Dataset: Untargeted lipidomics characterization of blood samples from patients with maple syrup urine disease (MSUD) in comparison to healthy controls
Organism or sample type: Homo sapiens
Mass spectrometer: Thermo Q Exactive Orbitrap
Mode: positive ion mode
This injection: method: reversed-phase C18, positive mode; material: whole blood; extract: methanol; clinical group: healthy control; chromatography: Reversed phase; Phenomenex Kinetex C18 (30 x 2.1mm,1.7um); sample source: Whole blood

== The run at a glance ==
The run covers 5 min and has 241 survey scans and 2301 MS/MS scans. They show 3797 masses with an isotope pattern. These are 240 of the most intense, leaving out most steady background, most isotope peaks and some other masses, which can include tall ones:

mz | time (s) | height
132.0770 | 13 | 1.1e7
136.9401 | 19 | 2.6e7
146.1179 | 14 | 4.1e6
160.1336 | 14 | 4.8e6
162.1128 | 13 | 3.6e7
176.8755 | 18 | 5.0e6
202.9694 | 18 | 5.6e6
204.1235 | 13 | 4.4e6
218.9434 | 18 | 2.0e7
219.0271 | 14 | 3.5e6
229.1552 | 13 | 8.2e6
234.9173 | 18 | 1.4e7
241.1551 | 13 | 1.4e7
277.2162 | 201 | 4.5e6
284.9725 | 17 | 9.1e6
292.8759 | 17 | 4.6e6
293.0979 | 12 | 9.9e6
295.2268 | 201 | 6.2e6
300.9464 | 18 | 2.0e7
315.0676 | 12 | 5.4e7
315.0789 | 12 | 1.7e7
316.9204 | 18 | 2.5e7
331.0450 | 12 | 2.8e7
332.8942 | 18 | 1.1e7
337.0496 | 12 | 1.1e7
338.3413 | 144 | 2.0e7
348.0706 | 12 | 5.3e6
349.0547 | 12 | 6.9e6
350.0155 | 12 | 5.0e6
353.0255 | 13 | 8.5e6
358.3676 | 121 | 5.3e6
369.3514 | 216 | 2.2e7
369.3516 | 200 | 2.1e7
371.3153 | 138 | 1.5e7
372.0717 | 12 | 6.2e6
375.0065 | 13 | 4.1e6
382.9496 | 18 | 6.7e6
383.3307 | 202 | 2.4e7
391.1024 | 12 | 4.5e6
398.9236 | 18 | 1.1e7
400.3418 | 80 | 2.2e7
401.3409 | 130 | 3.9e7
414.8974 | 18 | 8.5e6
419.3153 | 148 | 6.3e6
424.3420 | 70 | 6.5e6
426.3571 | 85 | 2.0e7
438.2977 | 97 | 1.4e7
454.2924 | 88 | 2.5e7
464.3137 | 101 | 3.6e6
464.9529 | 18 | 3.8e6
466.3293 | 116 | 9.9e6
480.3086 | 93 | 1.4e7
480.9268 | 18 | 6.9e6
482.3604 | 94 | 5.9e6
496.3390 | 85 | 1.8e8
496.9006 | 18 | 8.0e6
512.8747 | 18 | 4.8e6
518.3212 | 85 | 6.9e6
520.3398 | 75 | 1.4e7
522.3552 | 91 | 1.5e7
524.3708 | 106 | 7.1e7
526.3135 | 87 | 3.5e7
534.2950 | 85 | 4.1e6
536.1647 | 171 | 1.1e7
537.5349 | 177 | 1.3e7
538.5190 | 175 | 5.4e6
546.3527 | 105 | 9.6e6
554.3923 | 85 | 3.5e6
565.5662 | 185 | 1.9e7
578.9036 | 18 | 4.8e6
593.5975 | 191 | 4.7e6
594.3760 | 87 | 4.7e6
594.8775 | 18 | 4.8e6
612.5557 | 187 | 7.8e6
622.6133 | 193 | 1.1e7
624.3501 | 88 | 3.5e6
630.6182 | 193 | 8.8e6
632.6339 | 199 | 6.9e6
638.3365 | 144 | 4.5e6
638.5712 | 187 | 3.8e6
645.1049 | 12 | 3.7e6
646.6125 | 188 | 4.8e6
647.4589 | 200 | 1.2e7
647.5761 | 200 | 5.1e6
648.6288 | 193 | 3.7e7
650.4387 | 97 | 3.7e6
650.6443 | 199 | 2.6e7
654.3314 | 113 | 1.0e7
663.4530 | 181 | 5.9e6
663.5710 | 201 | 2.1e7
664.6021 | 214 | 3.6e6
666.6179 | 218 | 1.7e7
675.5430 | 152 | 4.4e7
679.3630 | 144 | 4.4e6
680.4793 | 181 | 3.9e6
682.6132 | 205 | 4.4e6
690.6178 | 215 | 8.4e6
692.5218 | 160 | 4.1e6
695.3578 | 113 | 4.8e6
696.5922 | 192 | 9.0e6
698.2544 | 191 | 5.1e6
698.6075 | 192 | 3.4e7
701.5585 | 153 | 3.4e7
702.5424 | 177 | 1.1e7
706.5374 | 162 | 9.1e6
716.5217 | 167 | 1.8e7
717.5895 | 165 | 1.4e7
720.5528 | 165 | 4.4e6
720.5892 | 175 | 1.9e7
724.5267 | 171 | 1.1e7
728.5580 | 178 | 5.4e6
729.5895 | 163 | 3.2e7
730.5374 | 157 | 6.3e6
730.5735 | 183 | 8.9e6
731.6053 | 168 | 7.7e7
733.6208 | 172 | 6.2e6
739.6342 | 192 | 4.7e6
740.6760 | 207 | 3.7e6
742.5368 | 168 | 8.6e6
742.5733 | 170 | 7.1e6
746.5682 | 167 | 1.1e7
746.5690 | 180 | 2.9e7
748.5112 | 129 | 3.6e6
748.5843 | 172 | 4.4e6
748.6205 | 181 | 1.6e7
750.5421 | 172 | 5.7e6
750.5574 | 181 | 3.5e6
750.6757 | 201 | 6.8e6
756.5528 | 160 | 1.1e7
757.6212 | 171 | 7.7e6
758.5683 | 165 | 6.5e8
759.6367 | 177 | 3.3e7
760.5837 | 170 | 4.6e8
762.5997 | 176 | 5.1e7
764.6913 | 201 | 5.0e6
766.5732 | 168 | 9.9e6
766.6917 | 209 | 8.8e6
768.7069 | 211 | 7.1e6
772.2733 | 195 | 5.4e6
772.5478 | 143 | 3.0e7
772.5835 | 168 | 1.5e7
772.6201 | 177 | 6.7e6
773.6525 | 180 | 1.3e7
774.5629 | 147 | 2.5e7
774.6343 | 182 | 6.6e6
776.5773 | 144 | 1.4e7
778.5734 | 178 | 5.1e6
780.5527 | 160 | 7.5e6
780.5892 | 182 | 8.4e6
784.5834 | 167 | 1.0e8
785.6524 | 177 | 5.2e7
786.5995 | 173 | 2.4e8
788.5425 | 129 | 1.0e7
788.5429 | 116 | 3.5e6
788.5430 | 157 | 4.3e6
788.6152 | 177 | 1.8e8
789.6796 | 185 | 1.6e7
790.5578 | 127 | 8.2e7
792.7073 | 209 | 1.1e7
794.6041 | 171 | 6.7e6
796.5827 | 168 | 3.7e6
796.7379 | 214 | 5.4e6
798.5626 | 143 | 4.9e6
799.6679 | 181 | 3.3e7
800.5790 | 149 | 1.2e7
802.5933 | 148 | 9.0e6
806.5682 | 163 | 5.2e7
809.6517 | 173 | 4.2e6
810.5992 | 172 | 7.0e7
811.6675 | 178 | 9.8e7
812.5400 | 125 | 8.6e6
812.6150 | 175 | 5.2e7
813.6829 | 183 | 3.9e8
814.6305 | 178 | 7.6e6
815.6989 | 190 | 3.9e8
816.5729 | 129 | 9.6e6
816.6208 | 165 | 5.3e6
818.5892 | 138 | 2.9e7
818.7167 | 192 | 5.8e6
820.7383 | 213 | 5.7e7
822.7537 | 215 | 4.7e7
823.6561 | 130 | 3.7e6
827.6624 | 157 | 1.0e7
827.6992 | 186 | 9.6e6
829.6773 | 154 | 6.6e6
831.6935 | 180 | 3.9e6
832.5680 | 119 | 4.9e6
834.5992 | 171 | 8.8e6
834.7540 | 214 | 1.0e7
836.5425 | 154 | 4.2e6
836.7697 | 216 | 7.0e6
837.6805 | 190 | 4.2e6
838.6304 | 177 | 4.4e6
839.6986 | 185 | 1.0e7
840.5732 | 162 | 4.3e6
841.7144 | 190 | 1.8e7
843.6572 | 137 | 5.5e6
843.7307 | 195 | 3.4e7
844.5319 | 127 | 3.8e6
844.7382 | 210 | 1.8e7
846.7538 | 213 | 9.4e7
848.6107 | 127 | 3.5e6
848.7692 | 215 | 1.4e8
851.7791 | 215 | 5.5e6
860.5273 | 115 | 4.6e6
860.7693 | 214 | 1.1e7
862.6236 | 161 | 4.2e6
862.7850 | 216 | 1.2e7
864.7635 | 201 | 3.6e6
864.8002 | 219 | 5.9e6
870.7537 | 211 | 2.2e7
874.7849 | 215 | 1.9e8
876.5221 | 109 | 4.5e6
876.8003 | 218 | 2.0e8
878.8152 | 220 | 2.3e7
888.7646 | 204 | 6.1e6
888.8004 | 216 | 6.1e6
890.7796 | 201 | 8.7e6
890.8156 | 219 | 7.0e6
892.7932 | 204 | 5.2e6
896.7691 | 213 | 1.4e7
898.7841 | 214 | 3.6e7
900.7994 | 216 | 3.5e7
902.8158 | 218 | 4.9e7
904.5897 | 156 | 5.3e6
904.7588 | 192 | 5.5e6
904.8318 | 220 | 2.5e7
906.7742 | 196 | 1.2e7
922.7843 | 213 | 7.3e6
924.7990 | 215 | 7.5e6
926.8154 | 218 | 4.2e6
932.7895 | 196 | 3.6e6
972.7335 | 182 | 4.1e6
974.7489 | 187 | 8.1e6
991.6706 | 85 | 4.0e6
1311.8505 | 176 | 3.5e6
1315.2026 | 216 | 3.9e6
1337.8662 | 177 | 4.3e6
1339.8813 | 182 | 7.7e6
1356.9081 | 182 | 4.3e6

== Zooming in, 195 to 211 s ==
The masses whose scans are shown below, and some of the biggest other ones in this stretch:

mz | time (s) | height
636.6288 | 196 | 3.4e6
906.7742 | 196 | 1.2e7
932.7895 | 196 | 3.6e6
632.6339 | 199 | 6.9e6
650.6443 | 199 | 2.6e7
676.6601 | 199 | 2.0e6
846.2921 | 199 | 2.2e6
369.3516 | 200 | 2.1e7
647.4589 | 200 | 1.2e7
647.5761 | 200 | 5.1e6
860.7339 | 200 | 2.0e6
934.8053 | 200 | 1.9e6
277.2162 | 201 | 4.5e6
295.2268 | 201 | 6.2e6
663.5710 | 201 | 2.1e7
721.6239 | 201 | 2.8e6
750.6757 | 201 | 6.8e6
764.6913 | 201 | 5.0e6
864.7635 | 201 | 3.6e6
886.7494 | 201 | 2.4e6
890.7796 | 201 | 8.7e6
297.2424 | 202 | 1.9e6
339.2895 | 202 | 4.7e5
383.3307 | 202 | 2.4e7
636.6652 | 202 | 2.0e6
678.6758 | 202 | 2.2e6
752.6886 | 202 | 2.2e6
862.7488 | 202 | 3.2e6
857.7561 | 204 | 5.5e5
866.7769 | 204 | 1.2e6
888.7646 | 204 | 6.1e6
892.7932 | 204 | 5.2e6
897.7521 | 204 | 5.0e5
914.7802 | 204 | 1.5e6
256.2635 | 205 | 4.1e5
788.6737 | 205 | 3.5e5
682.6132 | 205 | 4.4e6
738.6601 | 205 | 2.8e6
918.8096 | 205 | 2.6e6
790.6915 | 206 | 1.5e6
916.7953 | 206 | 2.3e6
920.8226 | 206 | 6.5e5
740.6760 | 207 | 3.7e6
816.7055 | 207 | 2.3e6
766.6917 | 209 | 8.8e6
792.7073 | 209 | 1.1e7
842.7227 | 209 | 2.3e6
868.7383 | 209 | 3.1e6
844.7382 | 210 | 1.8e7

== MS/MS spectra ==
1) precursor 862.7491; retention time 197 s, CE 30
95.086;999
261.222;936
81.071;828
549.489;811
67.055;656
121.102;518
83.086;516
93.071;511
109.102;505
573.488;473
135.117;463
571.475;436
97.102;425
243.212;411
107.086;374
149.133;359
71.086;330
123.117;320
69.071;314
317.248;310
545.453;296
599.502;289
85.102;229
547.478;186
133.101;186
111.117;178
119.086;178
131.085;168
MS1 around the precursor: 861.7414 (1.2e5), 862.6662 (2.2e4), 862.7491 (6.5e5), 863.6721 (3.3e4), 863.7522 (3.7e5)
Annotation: C53H100NO7+; most likely C53H96O7 as [M+NH4]+. No structure assigned. Class: Glycerolipids.
Peaks: m/z 67.055 C5H7+; m/z 69.071 C5H9+; m/z 71.086 C5H11+; m/z 81.071 C6H9+; m/z 83.086 C6H11+; m/z 85.102 C6H13+; m/z 93.071 C7H9+; m/z 95.086 C7H11+; m/z 97.102 C7H13+; m/z 107.086 C8H11+; m/z 109.102 C8H13+; m/z 111.117 C8H15+; m/z 119.086 C9H11+; m/z 121.102 C9H13+; m/z 123.117 C9H15+; m/z 131.085 C10H11+; m/z 133.101 C10H13+; m/z 135.117 C10H15+; m/z 149.133 C11H17+; m/z 243.212 C18H27+; m/z 261.222 C18H29O+; m/z 549.489 C35H65O4+

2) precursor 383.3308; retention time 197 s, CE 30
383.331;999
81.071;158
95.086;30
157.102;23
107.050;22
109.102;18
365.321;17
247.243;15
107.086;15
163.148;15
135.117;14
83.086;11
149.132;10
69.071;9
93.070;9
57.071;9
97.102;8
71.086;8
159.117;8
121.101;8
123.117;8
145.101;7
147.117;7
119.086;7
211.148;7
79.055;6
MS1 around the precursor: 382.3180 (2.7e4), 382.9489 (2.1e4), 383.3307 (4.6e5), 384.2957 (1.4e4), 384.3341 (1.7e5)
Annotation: Tentatively 3,5-cholestadien-7-one, CC(C)CCCC(C)C1CCC2C3C(=O)C=C4C=CCCC4(C)C3CCC12C or a related isomer (C27H42O, [M+H]+). Class: Steroids and steroid derivatives.
Candidates for C27H42O [M+H]+, with the chance of each: 0.41 3,5-cholestadien-7-one, CC(C)CCCC(C)C1CCC2C3C(=O)C=C4C=CCCC4(C)C3CCC12C; 0.20 CC(C)CCCC(C)C1CCC2C3=CC=C4CC(=O)CCC4(C)C3CCC21C; 0.06 CC(C)CCCC(C)C1CCC2C3=CC(=O)C4CC=CCC4(C)C3CCC21C; 0.33 none of these
Peaks: m/z 57.071 C4H9+; m/z 69.071 C5H9+; m/z 71.086 C5H11+; m/z 79.055 C6H7+; m/z 81.071 C6H9+; m/z 83.086 C6H11+; m/z 93.070 C7H9+; m/z 95.086 C7H11+; m/z 97.102 C7H13+; m/z 107.050 C7H7O+; m/z 107.086 C8H11+; m/z 109.102 C8H13+; m/z 119.086 C9H11+; m/z 121.101 C9H13+; m/z 123.117 C9H15+; m/z 135.117 C10H15+; m/z 145.101 C11H13+; m/z 147.117 C11H15+; m/z 149.132 C11H17+; m/z 157.102 C12H13+; m/z 159.117 C12H15+; m/z 163.148 C12H19+; m/z 247.243 C18H31+; m/z 365.321 C27H41+ loss of H2O; m/z 383.331 C27H43O+ (precursor)

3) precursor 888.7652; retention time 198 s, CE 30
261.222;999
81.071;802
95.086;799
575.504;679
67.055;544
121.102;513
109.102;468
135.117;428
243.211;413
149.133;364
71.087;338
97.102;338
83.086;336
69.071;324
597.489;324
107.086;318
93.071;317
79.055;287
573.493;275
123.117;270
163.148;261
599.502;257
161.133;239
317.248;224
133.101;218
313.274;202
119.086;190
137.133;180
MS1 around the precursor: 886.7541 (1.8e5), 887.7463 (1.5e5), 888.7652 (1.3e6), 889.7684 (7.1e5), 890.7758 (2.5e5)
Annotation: Tentative composition C55H102NO7+.
Peaks: m/z 67.055 C5H7+; m/z 69.071 C5H9+; m/z 71.087 C5H11+; m/z 79.055 C6H7+; m/z 81.071 C6H9+; m/z 83.086 C6H11+; m/z 93.071 C7H9+; m/z 95.086 C7H11+; m/z 97.102 C7H13+; m/z 107.086 C8H11+; m/z 109.102 C8H13+; m/z 119.086 C9H11+; m/z 121.102 C9H13+; m/z 123.117 C9H15+; m/z 133.101 C10H13+; m/z 135.117 C10H15+; m/z 137.133 C10H17+; m/z 149.133 C11H17+; m/z 161.133 C12H17+; m/z 163.148 C12H19+; m/z 243.211 C18H27+; m/z 261.222 C18H29O+; m/z 317.248 C21H33O2+; m/z 573.493 C37H65O4+; m/z 575.504 C37H67O4+

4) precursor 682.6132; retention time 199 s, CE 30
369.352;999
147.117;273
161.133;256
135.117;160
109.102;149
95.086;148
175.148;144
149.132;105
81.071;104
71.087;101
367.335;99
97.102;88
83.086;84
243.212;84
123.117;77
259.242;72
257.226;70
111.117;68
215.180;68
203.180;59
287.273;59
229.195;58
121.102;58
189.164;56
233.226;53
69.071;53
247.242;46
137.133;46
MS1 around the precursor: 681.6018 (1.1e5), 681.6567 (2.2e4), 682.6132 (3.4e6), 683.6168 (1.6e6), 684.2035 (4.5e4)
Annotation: The ion is C45H80NO3+. Class: Steroids and steroid derivatives.
Peaks: m/z 69.071 C5H9+; m/z 71.087 C5H11+; m/z 81.071 C6H9+; m/z 83.086 C6H11+; m/z 95.086 C7H11+; m/z 97.102 C7H13+; m/z 109.102 C8H13+; m/z 111.117 C8H15+; m/z 121.102 C9H13+; m/z 123.117 C9H15+; m/z 135.117 C10H15+; m/z 137.133 C10H17+; m/z 147.117 C11H15+; m/z 149.132 C11H17+; m/z 161.133 C12H17+; m/z 175.148 C13H19+; m/z 189.164 C14H21+; m/z 203.180 C15H23+; m/z 215.180 C16H23+; m/z 229.195 C17H25+; m/z 243.212 C18H27+

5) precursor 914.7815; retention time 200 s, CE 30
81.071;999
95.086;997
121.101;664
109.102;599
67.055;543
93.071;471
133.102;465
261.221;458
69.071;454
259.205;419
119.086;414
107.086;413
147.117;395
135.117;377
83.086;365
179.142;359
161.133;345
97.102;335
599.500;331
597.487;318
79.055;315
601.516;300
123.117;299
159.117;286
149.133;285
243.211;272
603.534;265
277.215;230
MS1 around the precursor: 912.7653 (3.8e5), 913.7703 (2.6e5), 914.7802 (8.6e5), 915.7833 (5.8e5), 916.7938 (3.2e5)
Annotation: C57H104NO7+; most likely C57H100O7 as [M+NH4]+. No structure assigned.
Peaks: m/z 67.055 C5H7+; m/z 69.071 C5H9+; m/z 79.055 C6H7+; m/z 81.071 C6H9+; m/z 83.086 C6H11+; m/z 93.071 C7H9+; m/z 95.086 C7H11+; m/z 97.102 C7H13+; m/z 107.086 C8H11+; m/z 109.102 C8H13+; m/z 119.086 C9H11+; m/z 121.101 C9H13+; m/z 123.117 C9H15+; m/z 133.102 C10H13+; m/z 135.117 C10H15+; m/z 147.117 C11H15+; m/z 149.133 C11H17+; m/z 159.117 C12H15+; m/z 161.133 C12H17+; m/z 243.211 C18H27+

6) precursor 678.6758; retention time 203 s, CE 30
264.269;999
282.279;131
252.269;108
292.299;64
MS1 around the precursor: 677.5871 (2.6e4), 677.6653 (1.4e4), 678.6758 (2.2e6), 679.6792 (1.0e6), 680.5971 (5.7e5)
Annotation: Fragments are those of a ceramide. Mass fits Cer 18:1;O2/26:0, C44H87NO3, as [M+H]+.
Peaks: m/z 252.269 C17H34N+

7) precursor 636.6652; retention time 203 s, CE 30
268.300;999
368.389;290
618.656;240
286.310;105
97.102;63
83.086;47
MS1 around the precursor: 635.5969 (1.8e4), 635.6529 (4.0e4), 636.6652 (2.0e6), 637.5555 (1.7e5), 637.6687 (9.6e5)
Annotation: The ion is C42H86NO2+.

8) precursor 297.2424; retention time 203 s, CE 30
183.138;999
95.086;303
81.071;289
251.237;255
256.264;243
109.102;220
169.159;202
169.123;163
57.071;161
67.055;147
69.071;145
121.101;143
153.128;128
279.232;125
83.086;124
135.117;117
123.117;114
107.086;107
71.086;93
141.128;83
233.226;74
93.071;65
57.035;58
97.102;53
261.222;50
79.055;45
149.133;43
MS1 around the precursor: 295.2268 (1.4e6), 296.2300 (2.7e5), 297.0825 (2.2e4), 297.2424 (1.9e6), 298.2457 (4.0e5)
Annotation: The ion is C18H33O3+.
Peaks: m/z 57.035 C3H5O+; m/z 57.071 C4H9+; m/z 67.055 C5H7+; m/z 69.071 C5H9+; m/z 71.086 C5H11+; m/z 79.055 C6H7+; m/z 81.071 C6H9+; m/z 83.086 C6H11+; m/z 93.071 C7H9+; m/z 95.086 C7H11+; m/z 97.102 C7H13+; m/z 107.086 C8H11+; m/z 109.102 C8H13+; m/z 121.101 C9H13+; m/z 123.117 C9H15+; m/z 135.117 C10H15+; m/z 141.128 C9H17O+; m/z 149.133 C11H17+; m/z 153.128 C10H17O+; m/z 169.123 C10H17O2+; m/z 169.159 C11H21O+; m/z 183.138 C11H19O2+; m/z 261.222 C18H29O+ loss of 2 H2O

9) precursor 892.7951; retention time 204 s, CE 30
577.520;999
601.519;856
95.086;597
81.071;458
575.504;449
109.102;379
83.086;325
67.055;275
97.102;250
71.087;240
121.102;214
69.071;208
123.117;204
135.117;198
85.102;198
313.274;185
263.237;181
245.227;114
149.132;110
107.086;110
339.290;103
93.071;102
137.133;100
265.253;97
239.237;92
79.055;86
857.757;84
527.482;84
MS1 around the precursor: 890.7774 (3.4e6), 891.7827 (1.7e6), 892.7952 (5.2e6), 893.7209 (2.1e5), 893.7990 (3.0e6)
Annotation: Tentative composition C55H106NO7+.
Peaks: m/z 67.055 C5H7+; m/z 69.071 C5H9+; m/z 71.087 C5H11+; m/z 79.055 C6H7+; m/z 81.071 C6H9+; m/z 83.086 C6H11+; m/z 85.102 C6H13+; m/z 93.071 C7H9+; m/z 95.086 C7H11+; m/z 97.102 C7H13+; m/z 107.086 C8H11+; m/z 109.102 C8H13+; m/z 121.102 C9H13+; m/z 123.117 C9H15+; m/z 135.117 C10H15+; m/z 137.133 C10H17+; m/z 149.132 C11H17+; m/z 239.237 C16H31O+; m/z 245.227 C18H29+; m/z 265.253 C18H33O+; m/z 313.274 C19H37O3+; m/z 339.290 C21H39O3+; m/z 577.520 C37H69O4+

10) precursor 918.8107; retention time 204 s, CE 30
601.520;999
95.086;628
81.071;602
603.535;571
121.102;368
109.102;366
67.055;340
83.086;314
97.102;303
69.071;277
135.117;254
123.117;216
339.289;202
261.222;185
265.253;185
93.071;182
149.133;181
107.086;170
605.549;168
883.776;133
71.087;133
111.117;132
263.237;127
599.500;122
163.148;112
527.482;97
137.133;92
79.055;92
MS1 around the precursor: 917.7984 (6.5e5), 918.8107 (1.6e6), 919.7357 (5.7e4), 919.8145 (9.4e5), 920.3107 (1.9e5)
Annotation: Tentative composition C57H108NO7+.
Peaks: m/z 67.055 C5H7+; m/z 69.071 C5H9+; m/z 71.087 C5H11+; m/z 79.055 C6H7+; m/z 81.071 C6H9+; m/z 83.086 C6H11+; m/z 93.071 C7H9+; m/z 95.086 C7H11+; m/z 97.102 C7H13+; m/z 107.086 C8H11+; m/z 109.102 C8H13+; m/z 111.117 C8H15+; m/z 121.102 C9H13+; m/z 123.117 C9H15+; m/z 135.117 C10H15+; m/z 137.133 C10H17+; m/z 149.133 C11H17+; m/z 163.148 C12H19+; m/z 261.222 C18H29O+; m/z 265.253 C18H33O+; m/z 883.776 C57H103O6+ loss of H2O + NH3

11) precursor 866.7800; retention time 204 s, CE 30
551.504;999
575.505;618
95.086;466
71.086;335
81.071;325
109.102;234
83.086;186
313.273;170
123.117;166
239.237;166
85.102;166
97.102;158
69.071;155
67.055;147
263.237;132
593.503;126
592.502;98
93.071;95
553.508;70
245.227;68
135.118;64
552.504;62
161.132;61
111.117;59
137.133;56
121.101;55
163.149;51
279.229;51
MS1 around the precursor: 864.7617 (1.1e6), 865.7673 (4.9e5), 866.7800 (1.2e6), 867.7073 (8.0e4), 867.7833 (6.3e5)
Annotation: C53H104NO7+; most likely C53H100O7 as [M+NH4]+. No structure assigned. Class: Glycerolipids.
Peaks: m/z 67.055 C5H7+; m/z 69.071 C5H9+; m/z 71.086 C5H11+; m/z 81.071 C6H9+; m/z 83.086 C6H11+; m/z 85.102 C6H13+; m/z 93.071 C7H9+; m/z 95.086 C7H11+; m/z 97.102 C7H13+; m/z 109.102 C8H13+; m/z 111.117 C8H15+; m/z 121.101 C9H13+; m/z 123.117 C9H15+; m/z 135.118 C10H15+; m/z 137.133 C10H17+; m/z 163.149 C12H19+; m/z 245.227 C18H29+; m/z 593.503 C36H67NO5+•

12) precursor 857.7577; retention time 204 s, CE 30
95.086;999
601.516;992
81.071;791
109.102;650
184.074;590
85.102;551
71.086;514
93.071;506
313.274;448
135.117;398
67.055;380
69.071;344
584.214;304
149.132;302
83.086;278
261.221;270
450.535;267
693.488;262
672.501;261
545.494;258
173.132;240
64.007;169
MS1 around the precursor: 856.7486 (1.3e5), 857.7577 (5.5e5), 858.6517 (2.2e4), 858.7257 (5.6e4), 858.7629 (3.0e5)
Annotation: Elutes with scan 9, and the two masses fit one molecule, C55H102O7, as [M+NH4]+ there and [M+H-H2O]+ here. Without that clue: Low-mass fragments fit 135.117 C10H15+, 109.102 C8H13+, 95.086 C7H11+, 93.071 C7H9+, 85.102 C6H13+, 83.086 C6H11+, 81.071 C6H9+, 71.086 C5H11+, 69.071 C5H9+, 67.055 C5H7+. No formula scored well. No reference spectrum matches.

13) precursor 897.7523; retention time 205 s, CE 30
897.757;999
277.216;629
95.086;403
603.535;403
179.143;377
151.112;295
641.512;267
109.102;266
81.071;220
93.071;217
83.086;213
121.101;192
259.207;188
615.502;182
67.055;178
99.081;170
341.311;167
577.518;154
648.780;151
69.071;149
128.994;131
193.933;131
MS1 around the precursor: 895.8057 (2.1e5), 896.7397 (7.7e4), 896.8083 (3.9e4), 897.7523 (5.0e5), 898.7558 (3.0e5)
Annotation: Appears at about the same time as scan 5, and the two masses fit one molecule, C57H100O7, as [M+NH4]+ there and [M+H]+ here. So this ion is probably C57H101O7+.
Peaks: m/z 67.055 C5H7+; m/z 69.071 C5H9+; m/z 81.071 C6H9+; m/z 83.086 C6H11+; m/z 93.071 C7H9+; m/z 95.086 C7H11+; m/z 99.081 C6H11O+; m/z 109.102 C8H13+; m/z 121.101 C9H13+; m/z 151.112 C10H15O+; m/z 179.143 C12H19O+; m/z 259.207 C18H27O+; m/z 615.502 C39H67O5+; m/z 897.757 C57H101O7+ (precursor)

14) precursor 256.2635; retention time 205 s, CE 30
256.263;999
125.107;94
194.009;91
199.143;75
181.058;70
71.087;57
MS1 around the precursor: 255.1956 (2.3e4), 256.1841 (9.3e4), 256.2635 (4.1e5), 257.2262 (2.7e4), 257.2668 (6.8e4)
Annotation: Tentative composition C16H34NO+. A better scan would help confirm this.

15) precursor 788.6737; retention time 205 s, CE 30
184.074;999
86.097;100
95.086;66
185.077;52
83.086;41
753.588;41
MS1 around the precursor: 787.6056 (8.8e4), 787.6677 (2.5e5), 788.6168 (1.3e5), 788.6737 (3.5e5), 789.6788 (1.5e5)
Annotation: Low-mass fragments fit 95.086 C7H11+, 86.097 C5H12N+. No formula scored well. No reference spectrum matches.

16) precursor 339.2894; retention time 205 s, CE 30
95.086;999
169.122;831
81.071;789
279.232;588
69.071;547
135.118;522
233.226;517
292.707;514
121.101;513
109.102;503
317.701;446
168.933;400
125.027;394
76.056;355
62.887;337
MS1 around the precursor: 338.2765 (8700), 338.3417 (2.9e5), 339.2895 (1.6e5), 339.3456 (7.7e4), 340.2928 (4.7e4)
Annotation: Comes out with scan 9, which has this ion among its fragments, so it may be a piece formed before the scan. Without that clue: Tentative composition C21H39O3+. May be an in-source fragment.
Peaks: m/z 69.071 C5H9+; m/z 81.071 C6H9+; m/z 95.086 C7H11+; m/z 109.102 C8H13+; m/z 121.101 C9H13+; m/z 135.118 C10H15+; m/z 169.122 C10H17O2+

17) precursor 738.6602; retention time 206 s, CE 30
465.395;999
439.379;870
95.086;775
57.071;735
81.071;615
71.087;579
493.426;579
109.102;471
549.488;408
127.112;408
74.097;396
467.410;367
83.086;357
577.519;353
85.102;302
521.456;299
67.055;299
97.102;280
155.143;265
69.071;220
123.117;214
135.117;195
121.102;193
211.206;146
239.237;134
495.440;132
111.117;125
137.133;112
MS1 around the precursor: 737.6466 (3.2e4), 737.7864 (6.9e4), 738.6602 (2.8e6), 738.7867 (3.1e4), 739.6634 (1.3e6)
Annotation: The ion is C45H88NO6+. Class: Glycerolipids.
Peaks: m/z 57.071 C4H9+; m/z 67.055 C5H7+; m/z 69.071 C5H9+; m/z 71.087 C5H11+; m/z 81.071 C6H9+; m/z 83.086 C6H11+; m/z 85.102 C6H13+; m/z 95.086 C7H11+; m/z 97.102 C7H13+; m/z 109.102 C8H13+; m/z 111.117 C8H15+; m/z 121.102 C9H13+; m/z 123.117 C9H15+; m/z 127.112 C8H15O+; m/z 135.117 C10H15+; m/z 137.133 C10H17+; m/z 155.143 C10H19O+; m/z 211.206 C14H27O+; m/z 465.395 C29H53O4+

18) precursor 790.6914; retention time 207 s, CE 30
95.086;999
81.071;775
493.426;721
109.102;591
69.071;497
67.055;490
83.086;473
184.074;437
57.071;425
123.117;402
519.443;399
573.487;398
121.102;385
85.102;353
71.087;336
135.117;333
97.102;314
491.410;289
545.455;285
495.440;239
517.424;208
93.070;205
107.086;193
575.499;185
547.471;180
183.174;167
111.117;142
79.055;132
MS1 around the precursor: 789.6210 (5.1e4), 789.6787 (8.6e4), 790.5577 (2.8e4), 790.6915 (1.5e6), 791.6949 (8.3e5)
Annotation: Lipid: TG 46:3 (C49H88O6, [M+NH4]+).
Peaks: m/z 57.071 C4H9+; m/z 67.055 C5H7+; m/z 69.071 C5H9+; m/z 71.087 C5H11+; m/z 79.055 C6H7+; m/z 81.071 C6H9+; m/z 83.086 C6H11+; m/z 85.102 C6H13+; m/z 93.070 C7H9+; m/z 95.086 C7H11+; m/z 97.102 C7H13+; m/z 107.086 C8H11+; m/z 109.102 C8H13+; m/z 111.117 C8H15+; m/z 121.102 C9H13+; m/z 123.117 C9H15+; m/z 135.117 C10H15+; m/z 183.174 C12H23O+; m/z 519.443 C33H59O4+

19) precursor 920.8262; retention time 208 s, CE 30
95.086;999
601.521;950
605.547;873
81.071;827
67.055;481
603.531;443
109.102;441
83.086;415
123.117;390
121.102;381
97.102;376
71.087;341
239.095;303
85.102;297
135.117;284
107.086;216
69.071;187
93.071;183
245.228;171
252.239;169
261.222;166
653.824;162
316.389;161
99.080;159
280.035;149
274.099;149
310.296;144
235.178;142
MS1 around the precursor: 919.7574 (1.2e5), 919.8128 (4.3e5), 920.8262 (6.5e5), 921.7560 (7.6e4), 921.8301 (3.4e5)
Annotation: Low-mass fragments fit 123.117 C9H15+, 121.102 C9H13+, 109.102 C8H13+, 107.086 C8H11+, 97.102 C7H13+, 95.086 C7H11+, 93.071 C7H9+, 85.102 C6H13+, 83.086 C6H11+, 81.071 C6H9+, 71.087 C5H11+, 69.071 C5H9+, 67.055 C5H7+. No formula scored well. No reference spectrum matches.

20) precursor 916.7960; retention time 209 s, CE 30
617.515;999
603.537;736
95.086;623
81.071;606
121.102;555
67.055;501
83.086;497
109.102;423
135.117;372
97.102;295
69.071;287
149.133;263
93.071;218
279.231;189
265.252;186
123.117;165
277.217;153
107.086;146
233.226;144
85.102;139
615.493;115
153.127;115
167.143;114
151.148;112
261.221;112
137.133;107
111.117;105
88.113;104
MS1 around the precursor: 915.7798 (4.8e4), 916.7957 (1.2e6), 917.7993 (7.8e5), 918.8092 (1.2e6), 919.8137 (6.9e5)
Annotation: The ion is C57H106NO7+. Class: Glycerolipids.
Peaks: m/z 67.055 C5H7+; m/z 69.071 C5H9+; m/z 81.071 C6H9+; m/z 83.086 C6H11+; m/z 85.102 C6H13+; m/z 93.071 C7H9+; m/z 95.086 C7H11+; m/z 97.102 C7H13+; m/z 107.086 C8H11+; m/z 109.102 C8H13+; m/z 111.117 C8H15+; m/z 121.102 C9H13+; m/z 123.117 C9H15+; m/z 135.117 C10H15+; m/z 137.133 C10H17+; m/z 149.133 C11H17+; m/z 151.148 C11H19+; m/z 277.217 C18H29O2+; m/z 603.537 C39H71O4+

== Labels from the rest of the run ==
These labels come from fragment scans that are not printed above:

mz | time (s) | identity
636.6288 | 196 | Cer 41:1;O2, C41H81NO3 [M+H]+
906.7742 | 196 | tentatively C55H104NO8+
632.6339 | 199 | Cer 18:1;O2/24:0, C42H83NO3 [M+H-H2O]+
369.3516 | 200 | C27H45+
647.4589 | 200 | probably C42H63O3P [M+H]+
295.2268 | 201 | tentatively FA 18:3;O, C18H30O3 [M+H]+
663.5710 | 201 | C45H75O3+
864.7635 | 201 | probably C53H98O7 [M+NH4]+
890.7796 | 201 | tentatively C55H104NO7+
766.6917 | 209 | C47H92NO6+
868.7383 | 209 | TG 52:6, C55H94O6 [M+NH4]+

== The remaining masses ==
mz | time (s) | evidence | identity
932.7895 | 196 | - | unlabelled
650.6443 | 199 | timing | probably [M+H]+ of the molecule that gives 632.6339 (Cer 18:1;O2/24:0)
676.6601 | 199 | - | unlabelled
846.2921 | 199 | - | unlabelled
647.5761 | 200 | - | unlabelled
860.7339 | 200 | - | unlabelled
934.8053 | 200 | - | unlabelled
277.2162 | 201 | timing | probably [M+H-H2O]+ of the molecule that gives 295.2268 (tentatively FA 18:3;O)
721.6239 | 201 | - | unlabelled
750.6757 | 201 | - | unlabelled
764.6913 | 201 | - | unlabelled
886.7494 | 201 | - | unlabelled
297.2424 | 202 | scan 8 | C18H33O3+
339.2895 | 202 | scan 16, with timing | C21H39O3+, probably an in-source fragment of the molecule that gives 892.7932 (tentatively C55H102O7)
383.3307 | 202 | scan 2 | tentatively 3,5-cholestadien-7-one or an isomer, C27H42O [M+H]+
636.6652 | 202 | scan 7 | probably C42H86NO2+
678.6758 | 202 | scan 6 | Cer 18:1;O2/26:0, C44H87NO3 [M+H]+
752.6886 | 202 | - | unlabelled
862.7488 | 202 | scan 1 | probably C53H96O7 [M+NH4]+
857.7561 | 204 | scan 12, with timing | probably [M+H-H2O]+ of the molecule that gives 892.7932 (tentatively C55H102O7)
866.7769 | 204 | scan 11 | probably C53H100O7 [M+NH4]+
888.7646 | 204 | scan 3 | tentatively C55H102NO7+
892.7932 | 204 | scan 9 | tentatively C55H106NO7+, which with 857.7561 and 339.2895 fits [M+NH4]+ of C55H102O7
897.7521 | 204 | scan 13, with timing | probably [M+H]+ of the molecule that gives 914.7802 (C57H100O7)
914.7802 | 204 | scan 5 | probably C57H100O7 [M+NH4]+
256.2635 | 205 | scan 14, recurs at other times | tentatively C16H34NO+ (perhaps background, or a peak's tail)
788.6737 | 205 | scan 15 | unlabelled
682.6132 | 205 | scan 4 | C45H80NO3+
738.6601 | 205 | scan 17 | C45H88NO6+
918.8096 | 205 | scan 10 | tentatively C57H108NO7+
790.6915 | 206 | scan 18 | TG 46:3, C49H88O6 [M+NH4]+
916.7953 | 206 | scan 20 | C57H106NO7+
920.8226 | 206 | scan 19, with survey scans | probably an isotope peak of 918.8096
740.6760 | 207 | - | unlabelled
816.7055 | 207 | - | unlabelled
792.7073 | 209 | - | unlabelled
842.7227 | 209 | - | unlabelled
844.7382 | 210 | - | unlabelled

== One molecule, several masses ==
- At 199 s, 2 masses probably come from one molecule, Cer 18:1;O2/24:0 (C42H83NO3): 632.6339 [M+H-H2O]+ and 650.6443 [M+H]+.
- At 201 s, 2 masses probably come from one molecule, tentatively FA 18:3;O (C18H30O3): 295.2268 [M+H]+ and 277.2162 [M+H-H2O]+.
- At 204 s, 2 masses probably come from one molecule, C57H100O7: 914.7802 [M+NH4]+ and 897.7521 [M+H]+.
- At 204 s, 3 masses probably come from one molecule, C55H102O7: 892.7932 [M+NH4]+, 857.7561 [M+H-H2O]+ and 339.2895 fragment.